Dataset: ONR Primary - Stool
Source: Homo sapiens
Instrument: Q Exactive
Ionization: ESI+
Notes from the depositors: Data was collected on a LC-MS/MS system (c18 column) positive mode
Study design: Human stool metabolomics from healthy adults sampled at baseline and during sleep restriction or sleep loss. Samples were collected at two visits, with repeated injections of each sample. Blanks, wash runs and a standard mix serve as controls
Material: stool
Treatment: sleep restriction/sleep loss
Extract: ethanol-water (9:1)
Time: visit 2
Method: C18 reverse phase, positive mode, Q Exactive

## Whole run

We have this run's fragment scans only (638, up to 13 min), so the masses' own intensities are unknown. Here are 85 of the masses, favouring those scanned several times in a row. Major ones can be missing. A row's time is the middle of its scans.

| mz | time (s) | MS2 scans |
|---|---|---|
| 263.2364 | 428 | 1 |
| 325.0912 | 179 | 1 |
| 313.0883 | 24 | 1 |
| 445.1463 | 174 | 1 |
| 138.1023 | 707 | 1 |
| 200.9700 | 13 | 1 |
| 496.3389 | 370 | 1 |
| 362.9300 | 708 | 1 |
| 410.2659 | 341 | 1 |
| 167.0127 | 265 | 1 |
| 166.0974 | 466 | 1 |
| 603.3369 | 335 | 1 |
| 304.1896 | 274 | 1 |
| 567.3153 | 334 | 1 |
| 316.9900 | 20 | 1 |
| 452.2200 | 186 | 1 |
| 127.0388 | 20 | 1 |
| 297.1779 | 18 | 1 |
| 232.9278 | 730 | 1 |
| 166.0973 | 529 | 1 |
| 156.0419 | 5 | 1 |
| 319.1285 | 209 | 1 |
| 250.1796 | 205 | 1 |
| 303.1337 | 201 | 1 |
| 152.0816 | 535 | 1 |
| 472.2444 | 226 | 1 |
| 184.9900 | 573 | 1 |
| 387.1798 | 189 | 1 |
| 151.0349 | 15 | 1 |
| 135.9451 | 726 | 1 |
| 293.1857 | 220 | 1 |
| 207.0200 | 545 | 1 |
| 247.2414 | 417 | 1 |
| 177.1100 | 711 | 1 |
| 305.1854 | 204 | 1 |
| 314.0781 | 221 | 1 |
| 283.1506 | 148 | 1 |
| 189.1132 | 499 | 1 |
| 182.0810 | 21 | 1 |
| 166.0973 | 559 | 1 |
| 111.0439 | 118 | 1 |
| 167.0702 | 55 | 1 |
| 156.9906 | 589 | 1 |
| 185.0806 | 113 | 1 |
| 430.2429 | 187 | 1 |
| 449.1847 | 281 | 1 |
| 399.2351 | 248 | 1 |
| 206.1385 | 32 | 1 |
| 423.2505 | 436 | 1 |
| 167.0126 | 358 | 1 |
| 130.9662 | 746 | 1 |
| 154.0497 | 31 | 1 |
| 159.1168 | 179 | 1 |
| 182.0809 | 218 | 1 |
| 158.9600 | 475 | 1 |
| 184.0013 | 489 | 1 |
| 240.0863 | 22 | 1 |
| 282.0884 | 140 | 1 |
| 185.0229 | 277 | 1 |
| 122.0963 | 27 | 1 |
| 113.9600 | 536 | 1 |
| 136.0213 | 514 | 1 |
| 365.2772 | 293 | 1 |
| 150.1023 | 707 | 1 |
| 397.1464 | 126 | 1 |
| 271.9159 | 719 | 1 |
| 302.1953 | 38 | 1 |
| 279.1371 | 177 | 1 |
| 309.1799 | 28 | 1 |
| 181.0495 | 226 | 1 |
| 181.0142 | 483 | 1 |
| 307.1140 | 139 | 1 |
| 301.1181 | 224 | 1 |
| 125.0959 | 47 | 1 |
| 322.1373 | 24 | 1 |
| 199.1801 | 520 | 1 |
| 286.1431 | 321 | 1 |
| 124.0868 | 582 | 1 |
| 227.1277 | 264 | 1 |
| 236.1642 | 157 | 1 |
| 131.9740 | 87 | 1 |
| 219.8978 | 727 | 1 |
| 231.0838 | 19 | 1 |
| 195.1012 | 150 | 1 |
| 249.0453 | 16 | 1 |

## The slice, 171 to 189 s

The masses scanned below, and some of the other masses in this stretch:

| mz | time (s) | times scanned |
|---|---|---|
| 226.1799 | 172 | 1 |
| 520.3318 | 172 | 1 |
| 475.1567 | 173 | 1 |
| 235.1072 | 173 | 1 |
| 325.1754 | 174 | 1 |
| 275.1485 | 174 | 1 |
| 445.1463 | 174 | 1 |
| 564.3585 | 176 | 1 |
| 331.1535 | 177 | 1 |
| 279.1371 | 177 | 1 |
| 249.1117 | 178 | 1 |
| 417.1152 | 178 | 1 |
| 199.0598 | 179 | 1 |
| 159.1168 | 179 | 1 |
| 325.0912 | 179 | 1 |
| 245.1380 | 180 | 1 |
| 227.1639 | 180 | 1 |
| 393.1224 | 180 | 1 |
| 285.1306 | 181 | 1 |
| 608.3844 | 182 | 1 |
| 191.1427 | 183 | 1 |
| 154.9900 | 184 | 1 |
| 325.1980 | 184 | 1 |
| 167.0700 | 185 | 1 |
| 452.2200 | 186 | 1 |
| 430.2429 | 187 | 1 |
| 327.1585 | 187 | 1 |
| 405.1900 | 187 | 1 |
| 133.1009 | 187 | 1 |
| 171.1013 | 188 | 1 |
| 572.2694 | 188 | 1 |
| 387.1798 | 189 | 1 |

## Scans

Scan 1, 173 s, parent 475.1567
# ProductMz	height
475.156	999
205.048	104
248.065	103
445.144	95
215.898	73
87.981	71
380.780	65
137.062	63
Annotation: Ion formula probably C22H28NaO10+.

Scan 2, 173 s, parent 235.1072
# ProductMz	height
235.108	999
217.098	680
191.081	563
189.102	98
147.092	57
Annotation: [M+H]+ of C12H14N2O3; best candidate, uncertain: 4-(2-hydroxyethyl)-6,7-dimethyl-1H-quinoxaline-2,3-dione, Cc1cc2[nH]c(=O)c(=O)n(CCO)c2cc1C. Confidence 0.56.
Assigned peaks: 235.108: C12H15N2O3+ precursor; 217.098: C12H13N2O2+ (loss of H2O); 191.081: C10H11N2O2+ (loss of C2H4O); 189.102: C11H13N2O+ (loss of CH2O2); 147.092: C9H11N2+ (loss of C3H4O3)
Possible structures for C12H14N2O3 [M+H]+ (probability): 4-(2-hydroxyethyl)-6,7-dimethyl-1H-quinoxaline-2,3-dione, Cc1cc2[nH]c(=O)c(=O)n(CCO)c2cc1C (0.56); none of these (0.44)

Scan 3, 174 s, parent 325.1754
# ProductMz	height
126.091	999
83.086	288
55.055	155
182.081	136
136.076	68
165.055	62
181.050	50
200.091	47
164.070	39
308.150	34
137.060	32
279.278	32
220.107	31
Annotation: Ion formula probably C16H25N2O5+. Confidence 0.58.
Assigned peaks: 200.091: C9H14NO4+; 182.081: C9H12NO3+; 181.050: C9H9O4+; 165.055: C9H9O3+; 136.076: C8H10NO+; 126.091: C7H12NO+; 83.086: C6H11+; 55.055: C4H7+

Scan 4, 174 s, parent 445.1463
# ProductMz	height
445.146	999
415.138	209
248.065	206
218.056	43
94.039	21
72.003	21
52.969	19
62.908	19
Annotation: Ion formula probably C21H26NaO9+. A better scan would help confirm this. Confidence 0.78.
Assigned peaks: 445.146: C21H26NaO9+ precursor; 248.065: C11H13NaO5+•; 218.056: C12H10O4+•

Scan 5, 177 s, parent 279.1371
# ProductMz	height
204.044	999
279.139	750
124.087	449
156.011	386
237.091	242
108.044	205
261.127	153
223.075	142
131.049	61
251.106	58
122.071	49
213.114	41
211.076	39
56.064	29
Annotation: Ion formula probably C19H19O2+. A better scan would help confirm this. Some main peaks are unassigned, so the spectrum may be mixed.

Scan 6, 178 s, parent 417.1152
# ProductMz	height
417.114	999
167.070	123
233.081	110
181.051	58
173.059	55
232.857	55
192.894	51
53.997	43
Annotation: C19H22NaO9+; most likely C19H22O9 as [M+Na]+. No structure assigned. Confidence 0.79.
Assigned peaks: 417.114: C19H22NaO9+ precursor; 233.081: C13H13O4+; 173.059: C11H9O2+; 167.070: C9H11O3+
Possible structures for C19H22O9 [M+Na]+ (probability): COc1cc(C(O)C(CO)Oc2c(OC)cc(C(=O)O)cc2OC)ccc1O (0.34); none of these (0.66)

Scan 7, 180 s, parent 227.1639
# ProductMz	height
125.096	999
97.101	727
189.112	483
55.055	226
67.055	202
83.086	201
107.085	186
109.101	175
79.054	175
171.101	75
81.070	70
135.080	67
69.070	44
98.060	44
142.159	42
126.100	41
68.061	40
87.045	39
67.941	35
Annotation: The ion is C13H23O3+. Confidence 1.00.
Assigned peaks: 171.101: C9H15O3+ (loss of C4H8); 125.096: C8H13O+; 109.101: C8H13+; 107.085: C8H11+; 97.101: C7H13+; 83.086: C6H11+; 81.070: C6H9+; 79.054: C6H7+; 69.070: C5H9+; 67.055: C5H7+; 55.055: C4H7+

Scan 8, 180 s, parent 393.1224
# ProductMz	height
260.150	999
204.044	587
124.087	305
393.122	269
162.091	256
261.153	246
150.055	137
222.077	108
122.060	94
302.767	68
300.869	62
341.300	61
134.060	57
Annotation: Low-mass fragments fit 124.087 C6H10N3+, 122.060 C7H8NO+. No confident formula. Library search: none.

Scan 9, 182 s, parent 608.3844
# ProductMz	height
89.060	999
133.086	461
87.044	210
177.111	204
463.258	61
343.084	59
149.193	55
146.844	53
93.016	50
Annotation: C26H54O14, seen as [M+NH4]+; assigned to HO-PEG13-OH, OCCOCCOCCOCCOCCOCCOCCOCCOCCOCCOCCOCCOCCO. Confidence 0.96. Class: Organooxygen compounds.
Assigned peaks: 177.111: C8H17O4+ from *CCOCCOCCOCCO; 133.086: C6H13O3+ from *CCOCCOCCO; 89.060: C4H9O2+ from *CCOCCO; 87.044: C4H7O2+
Possible structures for C26H54O14 [M+NH4]+ (probability): HO-PEG13-OH, OCCOCCOCCOCCOCCOCCOCCOCCOCCOCCOCCOCCOCCO (0.96); none of these (0.04)

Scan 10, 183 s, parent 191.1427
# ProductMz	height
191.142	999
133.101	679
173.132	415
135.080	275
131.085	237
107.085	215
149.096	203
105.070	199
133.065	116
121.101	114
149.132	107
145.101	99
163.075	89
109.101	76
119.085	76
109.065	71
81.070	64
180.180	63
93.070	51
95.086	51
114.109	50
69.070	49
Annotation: The ion is C13H19O+. Confidence 1.00.
Assigned peaks: 191.142: C13H19O+ precursor; 173.132: C13H17+ (loss of H2O); 149.132: C11H17+ (loss of C2H2O); 149.096: C10H13O+ (loss of C3H6); 145.101: C11H13+ (loss of C2H6O); 135.080: C9H11O+ (loss of C4H8); 133.101: C10H13+ (loss of C3H6O); 133.065: C9H9O+ (loss of C4H10); 131.085: C10H11+ (loss of C3H8O); 121.101: C9H13+ (loss of C4H6O); 119.085: C9H11+ (loss of C4H8O); 109.101: C8H13+ (loss of C5H6O); 109.065: C7H9O+ (loss of C6H10); 107.085: C8H11+ (loss of C5H8O); 105.070: C8H9+ (loss of C5H10O); 95.086: C7H11+ (loss of C6H8O); 93.070: C7H9+ (loss of C6H10O); 81.070: C6H9+; 69.070: C5H9+

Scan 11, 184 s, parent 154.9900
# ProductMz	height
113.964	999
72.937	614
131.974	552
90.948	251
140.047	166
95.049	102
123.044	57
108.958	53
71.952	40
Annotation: Reads as inorganic or metal-containing ion. Confidence 0.80.

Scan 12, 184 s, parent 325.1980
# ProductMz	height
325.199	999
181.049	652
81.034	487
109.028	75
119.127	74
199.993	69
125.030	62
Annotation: Low-mass fragments fit 109.028 C6H5O2+, 81.034 C5H5O+. No confident formula. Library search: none.

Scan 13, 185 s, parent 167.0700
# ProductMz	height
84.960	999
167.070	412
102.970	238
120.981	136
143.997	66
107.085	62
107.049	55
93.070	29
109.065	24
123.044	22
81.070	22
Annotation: C9H11O3+; most likely C9H10O3 as [M+H]+. No structure assigned. Some main peaks are unassigned, so the spectrum may be mixed.

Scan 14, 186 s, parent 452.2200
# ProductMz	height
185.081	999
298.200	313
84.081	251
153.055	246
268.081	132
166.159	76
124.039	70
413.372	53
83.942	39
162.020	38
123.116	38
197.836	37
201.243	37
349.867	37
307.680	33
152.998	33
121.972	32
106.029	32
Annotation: Low-mass fragments fit 166.159 C11H20N+, 153.055 C8H9O3+, 124.039 C6H6NO2+, 84.081 C5H10N+. Commonly read as 84.081 (lysine or pipecolate immonium), though other structures fit. No confident formula. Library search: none.

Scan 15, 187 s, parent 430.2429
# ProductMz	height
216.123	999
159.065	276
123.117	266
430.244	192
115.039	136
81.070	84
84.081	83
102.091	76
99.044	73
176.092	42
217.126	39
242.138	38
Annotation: The ion is C21H36NO8+. Confidence 0.99. Class: Carboxylic acids and derivatives.
Assigned peaks: 430.244: C21H36NO8+ precursor; 216.123: C10H18NO4+; 176.092: C7H14NO4+; 159.065: C7H11O4+; 123.117: C9H15+; 115.039: C5H7O3+; 102.091: C5H12NO+; 99.044: C5H7O2+; 84.081: C5H10N+; 81.070: C6H9+

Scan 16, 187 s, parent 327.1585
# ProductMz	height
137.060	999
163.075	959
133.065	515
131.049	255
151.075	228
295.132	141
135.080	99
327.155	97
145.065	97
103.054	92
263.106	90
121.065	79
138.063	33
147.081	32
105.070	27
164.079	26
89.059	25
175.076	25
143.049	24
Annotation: The ion is C20H23O4+. Confidence 1.00.
Assigned peaks: 327.155: C20H23O4+ precursor; 295.132: C19H19O3+ (loss of CH4O); 263.106: C18H15O2+; 163.075: C10H11O2+; 151.075: C9H11O2+; 145.065: C10H9O+; 137.060: C8H9O2+; 135.080: C9H11O+; 133.065: C9H9O+; 131.049: C9H7O+; 121.065: C8H9O+; 103.054: C8H7+

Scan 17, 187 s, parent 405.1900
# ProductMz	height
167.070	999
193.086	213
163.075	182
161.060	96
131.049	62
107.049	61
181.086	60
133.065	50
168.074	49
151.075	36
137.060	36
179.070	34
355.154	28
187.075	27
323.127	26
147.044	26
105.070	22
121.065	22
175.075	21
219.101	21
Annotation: The ion is C22H29O7+. Confidence 1.00.
Assigned peaks: 193.086: C11H13O3+; 181.086: C10H13O3+; 167.070: C9H11O3+; 163.075: C10H11O2+; 161.060: C10H9O2+; 133.065: C9H9O+; 131.049: C9H7O+; 107.049: C7H7O+

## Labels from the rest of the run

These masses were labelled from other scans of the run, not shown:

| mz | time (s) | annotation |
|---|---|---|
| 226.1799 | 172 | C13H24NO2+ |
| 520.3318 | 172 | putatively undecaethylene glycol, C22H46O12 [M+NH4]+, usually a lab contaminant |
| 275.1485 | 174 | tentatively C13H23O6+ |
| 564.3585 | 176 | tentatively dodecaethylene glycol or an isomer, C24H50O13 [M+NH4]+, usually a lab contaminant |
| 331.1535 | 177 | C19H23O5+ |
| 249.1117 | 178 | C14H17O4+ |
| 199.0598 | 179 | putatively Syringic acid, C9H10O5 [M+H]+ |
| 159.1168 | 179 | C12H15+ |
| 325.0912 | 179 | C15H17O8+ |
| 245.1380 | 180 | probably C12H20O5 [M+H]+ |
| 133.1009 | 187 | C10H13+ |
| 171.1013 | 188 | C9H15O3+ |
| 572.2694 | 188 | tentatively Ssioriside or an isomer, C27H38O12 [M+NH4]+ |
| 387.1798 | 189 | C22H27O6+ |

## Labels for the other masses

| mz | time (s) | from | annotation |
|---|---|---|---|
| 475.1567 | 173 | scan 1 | tentatively C22H28NaO10+ |
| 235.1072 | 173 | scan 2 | tentatively 4-(2-hydroxyethyl)-6,7-dimethyl-1H-quinoxaline-2,3-dione, C12H14N2O3 [M+H]+ |
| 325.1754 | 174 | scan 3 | tentatively C16H25N2O5+ |
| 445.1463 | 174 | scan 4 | tentatively C21H26NaO9+ |
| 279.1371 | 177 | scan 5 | tentatively C19H19O2+ (the spectrum may be mixed) |
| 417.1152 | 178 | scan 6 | probably C19H22O9 [M+Na]+ |
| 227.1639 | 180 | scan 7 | C13H23O3+ |
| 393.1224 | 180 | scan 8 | unknown |
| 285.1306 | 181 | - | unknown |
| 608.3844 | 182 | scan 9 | HO-PEG13-OH, C26H54O14 [M+NH4]+, usually a lab contaminant |
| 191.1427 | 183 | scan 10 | C13H19O+ |
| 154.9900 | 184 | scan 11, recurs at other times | probably an inorganic or metal-containing ion (perhaps background, or a peak's tail) |
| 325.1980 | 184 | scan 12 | unknown |
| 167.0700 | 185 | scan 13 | probably C9H10O3 [M+H]+ (the spectrum may be mixed) |
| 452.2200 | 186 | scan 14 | unknown |
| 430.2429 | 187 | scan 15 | C21H36NO8+ |
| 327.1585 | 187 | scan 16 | C20H23O4+ |
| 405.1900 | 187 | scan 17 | C22H29O7+ |